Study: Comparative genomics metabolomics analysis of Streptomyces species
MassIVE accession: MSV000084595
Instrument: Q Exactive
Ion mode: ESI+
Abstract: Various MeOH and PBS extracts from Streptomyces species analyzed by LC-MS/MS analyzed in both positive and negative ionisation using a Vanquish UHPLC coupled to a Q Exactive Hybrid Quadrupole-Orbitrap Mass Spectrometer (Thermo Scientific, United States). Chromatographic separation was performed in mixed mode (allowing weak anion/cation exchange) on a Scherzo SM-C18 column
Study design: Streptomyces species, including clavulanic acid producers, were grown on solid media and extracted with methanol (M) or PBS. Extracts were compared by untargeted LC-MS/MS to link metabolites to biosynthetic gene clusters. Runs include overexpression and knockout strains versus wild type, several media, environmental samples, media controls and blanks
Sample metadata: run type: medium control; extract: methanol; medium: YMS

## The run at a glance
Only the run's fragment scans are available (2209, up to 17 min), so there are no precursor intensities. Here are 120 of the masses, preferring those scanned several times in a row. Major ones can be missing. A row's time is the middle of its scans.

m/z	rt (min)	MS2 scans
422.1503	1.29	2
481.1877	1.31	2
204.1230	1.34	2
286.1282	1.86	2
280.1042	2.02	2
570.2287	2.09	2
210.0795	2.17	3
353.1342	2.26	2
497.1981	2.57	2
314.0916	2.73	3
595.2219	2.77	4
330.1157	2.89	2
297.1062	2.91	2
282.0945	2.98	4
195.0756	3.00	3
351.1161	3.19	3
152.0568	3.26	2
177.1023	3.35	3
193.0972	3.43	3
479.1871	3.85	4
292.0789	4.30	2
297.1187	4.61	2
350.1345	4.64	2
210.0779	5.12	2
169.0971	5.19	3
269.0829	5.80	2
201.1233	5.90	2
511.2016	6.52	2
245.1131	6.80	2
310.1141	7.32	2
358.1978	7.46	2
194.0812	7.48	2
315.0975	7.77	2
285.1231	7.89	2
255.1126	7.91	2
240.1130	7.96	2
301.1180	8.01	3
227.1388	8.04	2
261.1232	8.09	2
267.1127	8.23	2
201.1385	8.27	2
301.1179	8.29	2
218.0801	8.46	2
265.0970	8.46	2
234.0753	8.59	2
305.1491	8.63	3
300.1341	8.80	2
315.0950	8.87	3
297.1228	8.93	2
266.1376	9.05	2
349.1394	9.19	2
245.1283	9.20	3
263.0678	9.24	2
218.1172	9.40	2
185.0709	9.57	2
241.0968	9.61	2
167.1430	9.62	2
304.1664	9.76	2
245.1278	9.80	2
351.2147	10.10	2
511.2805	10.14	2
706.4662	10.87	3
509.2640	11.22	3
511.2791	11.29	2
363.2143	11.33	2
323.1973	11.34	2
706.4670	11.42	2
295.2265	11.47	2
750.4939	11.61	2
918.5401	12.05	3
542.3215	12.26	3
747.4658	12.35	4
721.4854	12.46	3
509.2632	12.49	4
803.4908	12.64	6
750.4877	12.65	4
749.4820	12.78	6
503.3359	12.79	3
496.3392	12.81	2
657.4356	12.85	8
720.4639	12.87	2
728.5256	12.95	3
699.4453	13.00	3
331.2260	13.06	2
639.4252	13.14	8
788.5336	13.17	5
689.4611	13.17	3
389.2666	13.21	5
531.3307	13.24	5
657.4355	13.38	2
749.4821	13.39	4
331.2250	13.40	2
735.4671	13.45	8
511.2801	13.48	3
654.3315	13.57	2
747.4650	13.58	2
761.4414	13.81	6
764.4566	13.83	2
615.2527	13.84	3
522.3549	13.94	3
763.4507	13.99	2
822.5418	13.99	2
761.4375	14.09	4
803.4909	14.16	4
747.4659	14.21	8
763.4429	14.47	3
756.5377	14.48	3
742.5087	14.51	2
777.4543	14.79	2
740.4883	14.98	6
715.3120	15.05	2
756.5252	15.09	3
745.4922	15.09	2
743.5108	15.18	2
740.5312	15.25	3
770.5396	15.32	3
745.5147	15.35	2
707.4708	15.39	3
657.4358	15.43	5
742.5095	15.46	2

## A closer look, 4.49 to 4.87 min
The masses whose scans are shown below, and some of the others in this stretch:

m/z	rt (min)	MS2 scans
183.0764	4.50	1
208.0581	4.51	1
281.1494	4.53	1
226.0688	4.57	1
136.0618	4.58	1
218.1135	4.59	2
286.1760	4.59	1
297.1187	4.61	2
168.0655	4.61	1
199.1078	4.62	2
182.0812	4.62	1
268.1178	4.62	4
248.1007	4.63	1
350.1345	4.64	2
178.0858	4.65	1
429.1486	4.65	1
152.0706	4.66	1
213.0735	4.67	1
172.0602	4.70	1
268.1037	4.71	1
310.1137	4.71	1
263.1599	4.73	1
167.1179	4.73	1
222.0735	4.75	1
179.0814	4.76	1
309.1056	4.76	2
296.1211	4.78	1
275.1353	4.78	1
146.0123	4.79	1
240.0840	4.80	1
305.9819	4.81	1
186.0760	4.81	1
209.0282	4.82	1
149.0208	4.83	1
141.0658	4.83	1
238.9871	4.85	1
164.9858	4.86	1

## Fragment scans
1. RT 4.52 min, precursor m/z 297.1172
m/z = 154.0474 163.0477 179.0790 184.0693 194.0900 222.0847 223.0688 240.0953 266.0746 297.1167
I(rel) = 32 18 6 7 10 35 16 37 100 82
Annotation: Best ion formula, uncertain: C10H18N4NaO5+.
Peak assignments:
  297.1167 = C10H18N4NaO5+ (precursor)
  266.0746 = C9H13N3NaO5+ (loss of CH5N)
  240.0953 = C8H15N3NaO4+ (loss of C2H3NO)
  223.0688 = C8H12N2NaO4+ (loss of C2H6N2O)
  222.0847 = C8H13N3NaO3+ (loss of C2H5NO2)
  194.0900 = C7H13N3NaO2+
  184.0693 = C5H11N3NaO3+
  179.0790 = C7H12N2NaO2+
  163.0477 = C6H8N2NaO2+
  154.0474 = C5H9NNaO3+
Structure candidates for C10H18N4O5 [M+Na]+, most likely first:
  CNC(=O)NCC(NC(=O)CCNC(C)=O)C(=O)O (in silico) 0.13
  not listed 0.87

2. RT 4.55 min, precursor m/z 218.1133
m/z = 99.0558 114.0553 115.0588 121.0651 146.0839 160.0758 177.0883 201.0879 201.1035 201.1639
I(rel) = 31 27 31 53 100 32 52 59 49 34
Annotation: The ion is C8H16N3O4+. A better scan would help confirm this. Much of the strong signal is not assigned to this ion.

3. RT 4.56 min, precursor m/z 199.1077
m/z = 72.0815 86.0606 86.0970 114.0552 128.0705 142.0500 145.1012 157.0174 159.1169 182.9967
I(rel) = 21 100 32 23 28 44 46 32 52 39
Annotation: Likely formula C9H14N2O3 ([M+H]+, ion C9H15N2O3+).
Peak assignments:
  142.0500 = C6H8NO3+ (loss of C3H7N)
  128.0705 = C6H10NO2+ (loss of C3H5NO)
  114.0552 = C5H8NO2+ (loss of C4H7NO)
  86.0970 = C5H12N+
  86.0606 = C4H8NO+
  72.0815 = C4H10N+

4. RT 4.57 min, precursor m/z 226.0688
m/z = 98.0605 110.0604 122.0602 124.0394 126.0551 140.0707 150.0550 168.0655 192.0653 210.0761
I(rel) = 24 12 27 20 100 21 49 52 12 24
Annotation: Best ion formula, uncertain: C8H13NNaO5+. This ion alone may not settle the call.
Peak assignments:
  168.0655 = C8H10NO3+
  150.0550 = C8H8NO2+
  140.0707 = C7H10NO2+ (loss of CH3NaO3)
  126.0551 = C6H8NO2+
  124.0394 = C6H6NO2+
  122.0602 = C7H8NO+
  110.0604 = C6H8NO+
  98.0605 = C5H8NO+

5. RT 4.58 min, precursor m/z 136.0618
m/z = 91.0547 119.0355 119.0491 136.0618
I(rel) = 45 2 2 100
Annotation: The ion is C5H6N5+.

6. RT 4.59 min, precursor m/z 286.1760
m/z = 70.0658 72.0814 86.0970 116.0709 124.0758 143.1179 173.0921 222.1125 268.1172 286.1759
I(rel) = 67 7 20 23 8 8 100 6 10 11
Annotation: [M+H]+ of C13H23N3O4; a weak lead is Ile-Pro-Gly, CCC(C)C(N)C(=O)N1CCCC1C(=O)NCC(=O)O or something close to it.
Peak assignments:
  286.1759 = C13H24N3O4+ (precursor)
  222.1125 = C12H16NO3+
  173.0921 = C7H13N2O3+
  143.1179 = C7H15N2O+
  124.0758 = C7H10NO+
  116.0709 = C5H10NO2+
  86.0970 = C5H12N+
  72.0814 = C4H10N+
  70.0658 = C4H8N+

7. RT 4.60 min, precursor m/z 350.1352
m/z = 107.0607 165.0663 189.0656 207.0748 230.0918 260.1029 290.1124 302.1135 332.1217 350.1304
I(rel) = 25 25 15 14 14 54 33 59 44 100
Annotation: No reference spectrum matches. No formula scored well. Small ions: 107.0607 C6H7N2+.

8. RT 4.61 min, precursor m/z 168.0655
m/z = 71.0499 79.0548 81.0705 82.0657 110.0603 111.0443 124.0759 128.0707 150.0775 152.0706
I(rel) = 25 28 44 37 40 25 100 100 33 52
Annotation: The ion is C8H10NO3+.
Peak assignments:
  124.0759 = C7H10NO+ (loss of CO2)
  111.0443 = C6H7O2+ (loss of C2H3NO)
  110.0603 = C6H8NO+ (loss of C2H2O2)
  82.0657 = C5H8N+ (loss of C3H2O3)
  81.0705 = C6H9+ (loss of C2HNO3)
  79.0548 = C6H7+ (loss of C2H3NO3)
  71.0499 = C4H7O+ (loss of C4H3NO2)

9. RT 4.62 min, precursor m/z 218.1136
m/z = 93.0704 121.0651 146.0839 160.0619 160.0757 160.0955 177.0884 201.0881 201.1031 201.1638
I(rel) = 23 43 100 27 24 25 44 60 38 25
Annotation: The ion is C8H16N3O4+. A better scan would help confirm this. Much of the strong signal is not assigned to this ion.

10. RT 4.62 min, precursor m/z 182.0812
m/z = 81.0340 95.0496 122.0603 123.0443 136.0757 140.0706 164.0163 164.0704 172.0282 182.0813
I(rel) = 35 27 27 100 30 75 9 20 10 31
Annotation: The ion is C9H12NO3+.
Peak assignments:
  182.0813 = C9H12NO3+ (precursor)
  164.0704 = C9H10NO2+ (loss of H2O)
  140.0706 = C7H10NO2+ (loss of C2H2O)
  136.0757 = C8H10NO+ (loss of CH2O2)
  123.0443 = C7H7O2+ (loss of C2H5NO)
  122.0603 = C7H8NO+ (loss of C2H4O2)
  95.0496 = C6H7O+ (loss of C3H5NO2)
  81.0340 = C5H5O+

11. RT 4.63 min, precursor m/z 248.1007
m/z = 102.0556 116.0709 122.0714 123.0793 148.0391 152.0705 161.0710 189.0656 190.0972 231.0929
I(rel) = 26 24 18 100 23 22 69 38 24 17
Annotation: Best ion formula, uncertain: C10H15N3NaO3+. This ion alone may not settle the call.
Peak assignments:
  190.0972 = C10H12N3O+
  189.0656 = C10H9N2O2+
  161.0710 = C9H9N2O+
  152.0705 = C8H10NO2+ (loss of C2H5N2NaO)
  148.0391 = C8H6NO2+
  123.0793 = C6H9N3+•
  122.0714 = C6H8N3+
  116.0709 = C5H10NO2+
  102.0556 = C4H8NO2+

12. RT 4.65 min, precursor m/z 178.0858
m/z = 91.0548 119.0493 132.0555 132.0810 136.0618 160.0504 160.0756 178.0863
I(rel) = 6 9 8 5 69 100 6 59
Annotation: Best ion formula, uncertain: C10H12NO2+. A better scan would help confirm this.

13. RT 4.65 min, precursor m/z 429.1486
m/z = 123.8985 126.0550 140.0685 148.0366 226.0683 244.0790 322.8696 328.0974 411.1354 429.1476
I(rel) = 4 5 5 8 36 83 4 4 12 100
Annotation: Likely formula C16H26N2O10 ([M+Na]+, ion C16H26N2NaO10+). Class: Organooxygen compounds.
Peak assignments:
  429.1476 = C16H26N2NaO10+ (precursor)
  244.0790 = C8H15NNaO6+
  226.0683 = C8H13NNaO5+
  148.0366 = C6H7NNaO2+
  140.0685 = C5H11NNaO2+
  126.0550 = C6H8NO2+
Structure candidates for C16H26N2O10 [M+Na]+, most likely first:
  CC(=O)NC1C(OC2C(CO)OC3OC(C)=NC3C2O)OC(CO)C(O)C1O 0.25
  CC(=O)NC1C(OC2C3COC(O3)C(NC(C)=O)C2O)OC(CO)C(O)C1O 0.04
  not listed 0.71

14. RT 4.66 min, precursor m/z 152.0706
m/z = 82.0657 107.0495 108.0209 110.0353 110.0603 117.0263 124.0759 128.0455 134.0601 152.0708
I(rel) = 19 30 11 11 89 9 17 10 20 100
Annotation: The ion is C8H10NO2+.
Peak assignments:
  152.0708 = C8H10NO2+ (precursor)
  134.0601 = C8H8NO+ (loss of H2O)
  124.0759 = C7H10NO+ (loss of CO)
  110.0603 = C6H8NO+ (loss of C2H2O)
  108.0209 = C6H4O2+•
  107.0495 = C7H7O+ (loss of CH3NO)
  82.0657 = C5H8N+ (loss of C3H2O2)

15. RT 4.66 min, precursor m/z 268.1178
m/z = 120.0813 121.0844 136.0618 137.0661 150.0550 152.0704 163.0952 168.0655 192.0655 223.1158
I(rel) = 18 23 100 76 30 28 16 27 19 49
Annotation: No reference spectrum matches. No formula scored well. Small ions: 168.0655 C8H10NO3+, 152.0704 C8H10NO2+, 136.0618 C5H6N5+, 120.0813 C8H10N+. Commonly read as 136.0618 (protonated adenine), 120.0813 (phenylalanine immonium), though other structures fit.

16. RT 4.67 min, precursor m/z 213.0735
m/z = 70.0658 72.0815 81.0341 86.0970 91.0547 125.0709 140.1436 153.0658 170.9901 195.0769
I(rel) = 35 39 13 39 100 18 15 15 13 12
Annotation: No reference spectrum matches. No formula scored well. Small ions: 153.0658 C7H9N2O2+.

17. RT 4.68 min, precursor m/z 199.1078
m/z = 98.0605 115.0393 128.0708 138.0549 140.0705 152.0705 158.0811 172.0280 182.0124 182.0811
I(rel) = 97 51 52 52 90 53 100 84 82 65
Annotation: Best ion formula, uncertain: C9H15N2O3+.
Peak assignments:
  182.0811 = C9H12NO3+ (loss of NH3)
  158.0811 = C7H12NO3+ (loss of C2H3N)
  152.0705 = C8H10NO2+ (loss of CH5NO)
  140.0705 = C7H10NO2+ (loss of C2H5NO)
  138.0549 = C7H8NO2+ (loss of C2H7NO)
  128.0708 = C6H10NO2+ (loss of C3H5NO)
  115.0393 = C5H7O3+ (loss of C4H8N2)
  98.0605 = C5H8NO+

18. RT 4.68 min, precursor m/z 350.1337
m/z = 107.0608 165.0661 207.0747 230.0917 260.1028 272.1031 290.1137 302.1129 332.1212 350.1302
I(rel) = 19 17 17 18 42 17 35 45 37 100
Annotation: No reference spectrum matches. No formula scored well. Mass differences fit C2H4O2 to 290.1137. Small ions: 107.0608 C6H7N2+.

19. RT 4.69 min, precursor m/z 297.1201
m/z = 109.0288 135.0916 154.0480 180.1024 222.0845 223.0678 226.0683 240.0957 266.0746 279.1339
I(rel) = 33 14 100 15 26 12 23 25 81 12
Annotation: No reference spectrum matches. No formula scored well. Small ions: 135.0916 C8H11N2+, 109.0288 C6H5O2+.

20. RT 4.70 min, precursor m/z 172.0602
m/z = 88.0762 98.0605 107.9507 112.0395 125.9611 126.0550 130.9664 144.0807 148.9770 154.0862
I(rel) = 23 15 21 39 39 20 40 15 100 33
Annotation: Best ion formula, uncertain: C7H10NO4+. Much of the strong signal is not assigned to this ion.

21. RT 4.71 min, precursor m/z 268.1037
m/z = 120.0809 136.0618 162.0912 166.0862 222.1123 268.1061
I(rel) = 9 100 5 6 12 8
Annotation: Likely formula C10H13N5O4 ([M+H]+, ion C10H14N5O4+).
Peak assignments:
  268.1061 = C10H14N5O4+ (precursor)
  136.0618 = C5H6N5+
  120.0809 = C8H10N+

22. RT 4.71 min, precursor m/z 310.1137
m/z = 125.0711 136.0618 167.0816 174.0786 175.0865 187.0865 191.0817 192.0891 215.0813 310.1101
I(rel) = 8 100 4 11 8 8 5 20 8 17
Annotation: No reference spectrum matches. No formula scored well. Small ions: 136.0618 C5H6N5+, 125.0711 C6H9N2O+. Commonly read as 136.0618 (protonated adenine), though other structures fit.

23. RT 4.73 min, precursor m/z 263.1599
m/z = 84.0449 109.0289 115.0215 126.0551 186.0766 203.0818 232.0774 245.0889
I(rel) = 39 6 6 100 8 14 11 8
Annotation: Best ion formula, uncertain: C11H23N2O5+.
Peak assignments:
  186.0766 = C8H12NO4+
  126.0551 = C6H8NO2+
  109.0289 = C6H5O2+
  84.0449 = C4H6NO+

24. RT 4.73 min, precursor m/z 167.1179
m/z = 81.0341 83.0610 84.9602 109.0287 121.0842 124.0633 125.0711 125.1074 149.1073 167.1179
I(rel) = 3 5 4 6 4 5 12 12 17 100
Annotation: Likely formula C9H14N2O ([M+H]+, ion C9H15N2O+).
Peak assignments:
  167.1179 = C9H15N2O+ (precursor)
  149.1073 = C9H13N2+ (loss of H2O)
  125.1074 = C7H13N2+ (loss of C2H2O)
  125.0711 = C6H9N2O+ (loss of C3H6)
  124.0633 = C6H8N2O+•
  83.0610 = C4H7N2+ (loss of C5H8O)
  81.0341 = C5H5O+ (loss of C4H10N2)
Structure candidates for C9H14N2O [M+H]+, most likely first:
  CCCCc1ncc(C(C)=O)[nH]1 (in silico) 0.07
  1-[2-(2-methylpropyl)-1H-imidazol-5-yl]ethanone, CC(=O)c1cnc(CC(C)C)[nH]1 0.04
  1-[5-(2-methylpropyl)-1H-pyrazol-3-yl]ethanone, CC(=O)c1cc(CC(C)C)[nH]n1 0.04
  not listed 0.85

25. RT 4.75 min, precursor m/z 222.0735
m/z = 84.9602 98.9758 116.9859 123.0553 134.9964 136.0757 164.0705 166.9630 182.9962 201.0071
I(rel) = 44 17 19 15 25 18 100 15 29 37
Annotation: The ion is C9H13NNaO4+. This ion alone may not settle the call. Much of the strong signal is not assigned to this ion.

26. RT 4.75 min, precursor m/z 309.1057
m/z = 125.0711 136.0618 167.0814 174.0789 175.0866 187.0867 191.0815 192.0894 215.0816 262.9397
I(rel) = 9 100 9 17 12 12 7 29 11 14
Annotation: Best ion formula, uncertain: C12H18N2NaO6+. This ion alone may not settle the call.
Peak assignments:
  215.0816 = C12H11N2O2+
  192.0894 = C10H12N2O2+•
  191.0815 = C10H11N2O2+
  187.0867 = C11H11N2O+
  175.0866 = C10H11N2O+
  174.0789 = C10H10N2O+•
  167.0814 = C8H11N2O2+
  125.0711 = C6H9N2O+

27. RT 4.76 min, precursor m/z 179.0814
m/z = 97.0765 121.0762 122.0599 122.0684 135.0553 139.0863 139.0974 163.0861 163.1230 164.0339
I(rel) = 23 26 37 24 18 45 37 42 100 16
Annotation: The ion is C9H11N2O2+. This ion alone may not settle the call.

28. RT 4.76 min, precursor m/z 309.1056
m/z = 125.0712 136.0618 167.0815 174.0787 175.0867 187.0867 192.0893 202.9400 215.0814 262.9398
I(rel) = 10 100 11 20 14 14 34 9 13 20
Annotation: Best ion formula, uncertain: C12H18N2NaO6+. This ion alone may not settle the call.
Peak assignments:
  215.0814 = C12H11N2O2+
  192.0893 = C10H12N2O2+•
  187.0867 = C11H11N2O+
  175.0867 = C10H11N2O+
  174.0787 = C10H10N2O+•
  167.0815 = C8H11N2O2+
  125.0712 = C6H9N2O+

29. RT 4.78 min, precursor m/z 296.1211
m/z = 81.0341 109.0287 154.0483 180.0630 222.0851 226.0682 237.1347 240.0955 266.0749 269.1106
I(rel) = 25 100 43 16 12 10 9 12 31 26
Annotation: Likely formula C11H19N3O5 ([M+Na]+, ion C11H19N3NaO5+). A better scan would help confirm this.
Peak assignments:
  269.1106 = C10H18N2NaO5+ (loss of HCN)
  266.0749 = C9H13N3NaO5+ (loss of C2H6)
  240.0955 = C8H15N3NaO4+ (loss of C3H4O)
  226.0682 = C8H13NNaO5+ (loss of C3H6N2)
  222.0851 = C8H13N3NaO3+ (loss of C3H6O2)
  180.0630 = C7H11NNaO3+
  154.0483 = C5H9NNaO3+
  109.0287 = C6H5O2+
  81.0341 = C5H5O+

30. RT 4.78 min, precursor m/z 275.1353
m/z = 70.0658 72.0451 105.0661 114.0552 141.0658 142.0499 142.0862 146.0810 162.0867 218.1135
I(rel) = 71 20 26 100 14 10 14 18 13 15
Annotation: Likely formula C10H18N4O5 ([M+H]+, ion C10H19N4O5+). A better scan would help confirm this.
Peak assignments:
  218.1135 = C8H16N3O4+ (loss of C2H3NO)
  162.0867 = C5H12N3O3+
  146.0810 = C6H12NO3+
  142.0862 = C7H12NO2+
  142.0499 = C6H8NO3+
  141.0658 = C6H9N2O2+
  114.0552 = C5H8NO2+
  105.0661 = C3H9N2O2+
  72.0451 = C3H6NO+
  70.0658 = C4H8N+

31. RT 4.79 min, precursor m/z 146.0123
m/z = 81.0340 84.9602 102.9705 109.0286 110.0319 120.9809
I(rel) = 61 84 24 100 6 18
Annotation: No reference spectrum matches. No formula scored well. Small ions: 81.0340 C5H5O+.

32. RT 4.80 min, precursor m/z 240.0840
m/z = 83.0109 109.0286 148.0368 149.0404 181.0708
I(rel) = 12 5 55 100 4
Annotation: The ion is C9H15NNaO5+. This ion alone may not settle the call. Much of the strong signal is not assigned to this ion.

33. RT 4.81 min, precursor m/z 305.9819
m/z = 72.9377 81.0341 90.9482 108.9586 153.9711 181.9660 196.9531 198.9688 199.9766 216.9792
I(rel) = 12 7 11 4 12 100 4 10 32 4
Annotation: Reads as inorganic or metal-containing ion.

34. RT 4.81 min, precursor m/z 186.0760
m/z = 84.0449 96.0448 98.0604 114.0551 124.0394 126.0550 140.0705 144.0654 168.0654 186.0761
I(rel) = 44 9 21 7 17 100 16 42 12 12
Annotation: The ion is C8H12NO4+.
Peak assignments:
  186.0761 = C8H12NO4+ (precursor)
  168.0654 = C8H10NO3+ (loss of H2O)
  144.0654 = C6H10NO3+ (loss of C2H2O)
  140.0705 = C7H10NO2+ (loss of CH2O2)
  126.0550 = C6H8NO2+ (loss of C2H4O2)
  124.0394 = C6H6NO2+ (loss of C2H6O2)
  114.0551 = C5H8NO2+ (loss of C3H4O2)
  98.0604 = C5H8NO+ (loss of C3H4O3)
  96.0448 = C5H6NO+ (loss of C3H6O3)
  84.0449 = C4H6NO+

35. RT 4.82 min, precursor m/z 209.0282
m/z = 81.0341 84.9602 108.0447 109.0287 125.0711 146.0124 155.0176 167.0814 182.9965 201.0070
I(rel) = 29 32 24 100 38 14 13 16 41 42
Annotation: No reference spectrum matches. No formula scored well. Small ions: 109.0287 C6H5O2+, 81.0341 C5H5O+.

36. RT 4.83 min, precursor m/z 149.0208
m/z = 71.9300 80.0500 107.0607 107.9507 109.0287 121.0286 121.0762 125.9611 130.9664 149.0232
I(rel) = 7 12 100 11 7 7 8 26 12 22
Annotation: The ion is C6H6NaO3+. This ion alone may not settle the call. Much of the strong signal is not assigned to this ion.

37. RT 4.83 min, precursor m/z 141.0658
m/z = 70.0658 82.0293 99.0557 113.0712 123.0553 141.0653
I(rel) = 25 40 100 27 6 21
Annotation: Likely formula C6H8N2O2 ([M+H]+, ion C6H9N2O2+).
Peak assignments:
  141.0653 = C6H9N2O2+ (precursor)
  123.0553 = C6H7N2O+ (loss of H2O)
  113.0712 = C5H9N2O+ (loss of CO)
  99.0557 = C4H7N2O+ (loss of C2H2O)
  82.0293 = C4H4NO+ (loss of C2H5NO)
  70.0658 = C4H8N+ (loss of C2HNO2)

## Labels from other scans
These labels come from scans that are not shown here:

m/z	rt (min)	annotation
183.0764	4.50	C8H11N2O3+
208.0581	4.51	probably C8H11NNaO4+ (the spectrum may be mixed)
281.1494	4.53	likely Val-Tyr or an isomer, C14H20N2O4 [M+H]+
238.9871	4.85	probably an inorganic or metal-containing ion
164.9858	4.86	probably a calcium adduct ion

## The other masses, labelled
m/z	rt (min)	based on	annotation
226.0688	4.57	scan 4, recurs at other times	tentatively C8H13NNaO5+ (perhaps background, or a peak's tail)
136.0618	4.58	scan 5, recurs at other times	probably C5H6N5+ (perhaps background, or a peak's tail)
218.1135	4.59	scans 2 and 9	probably C8H16N3O4+ (the spectrum may be mixed)
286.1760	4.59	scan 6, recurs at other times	tentatively Ile-Pro-Gly or an isomer, C13H23N3O4 [M+H]+ (perhaps background, or a peak's tail)
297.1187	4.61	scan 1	tentatively C10H18N4NaO5+
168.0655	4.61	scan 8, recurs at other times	C8H10NO3+ (perhaps background, or a peak's tail)
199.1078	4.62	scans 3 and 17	probably C9H14N2O3 [M+H]+
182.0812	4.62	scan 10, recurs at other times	C9H12NO3+ (perhaps background, or a peak's tail)
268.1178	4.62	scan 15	unknown
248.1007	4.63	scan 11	tentatively C10H15N3NaO3+
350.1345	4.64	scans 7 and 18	unknown
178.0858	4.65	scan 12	tentatively C10H12NO2+
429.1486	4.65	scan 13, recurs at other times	probably C16H26N2O10 [M+Na]+ (perhaps background, or a peak's tail)
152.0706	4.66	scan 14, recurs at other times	C8H10NO2+ (perhaps background, or a peak's tail)
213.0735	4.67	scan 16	unknown
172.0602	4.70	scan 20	tentatively C7H10NO4+ (the spectrum may be mixed)
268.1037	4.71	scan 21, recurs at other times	probably C10H13N5O4 [M+H]+ (perhaps background, or a peak's tail)
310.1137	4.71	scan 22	unknown
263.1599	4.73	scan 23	tentatively C11H23N2O5+
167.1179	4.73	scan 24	probably C9H14N2O [M+H]+
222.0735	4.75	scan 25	probably C9H13NNaO4+ (the spectrum may be mixed)
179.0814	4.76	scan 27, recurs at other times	probably C9H11N2O2+ (perhaps background, or a peak's tail)
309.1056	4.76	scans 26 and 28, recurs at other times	tentatively C12H18N2NaO6+ (perhaps background, or a peak's tail)
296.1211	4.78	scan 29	probably C11H19N3O5 [M+Na]+
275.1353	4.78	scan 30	probably C10H18N4O5 [M+H]+
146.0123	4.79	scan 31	unknown
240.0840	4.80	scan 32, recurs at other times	probably C9H15NNaO5+ (the spectrum may be mixed) (perhaps background, or a peak's tail)
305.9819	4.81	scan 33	probably an inorganic or metal-containing ion
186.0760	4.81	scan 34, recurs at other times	C8H12NO4+ (perhaps background, or a peak's tail)
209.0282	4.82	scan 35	unknown
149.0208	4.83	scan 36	probably C6H6NaO3+ (the spectrum may be mixed)
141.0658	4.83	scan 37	probably C6H8N2O2 [M+H]+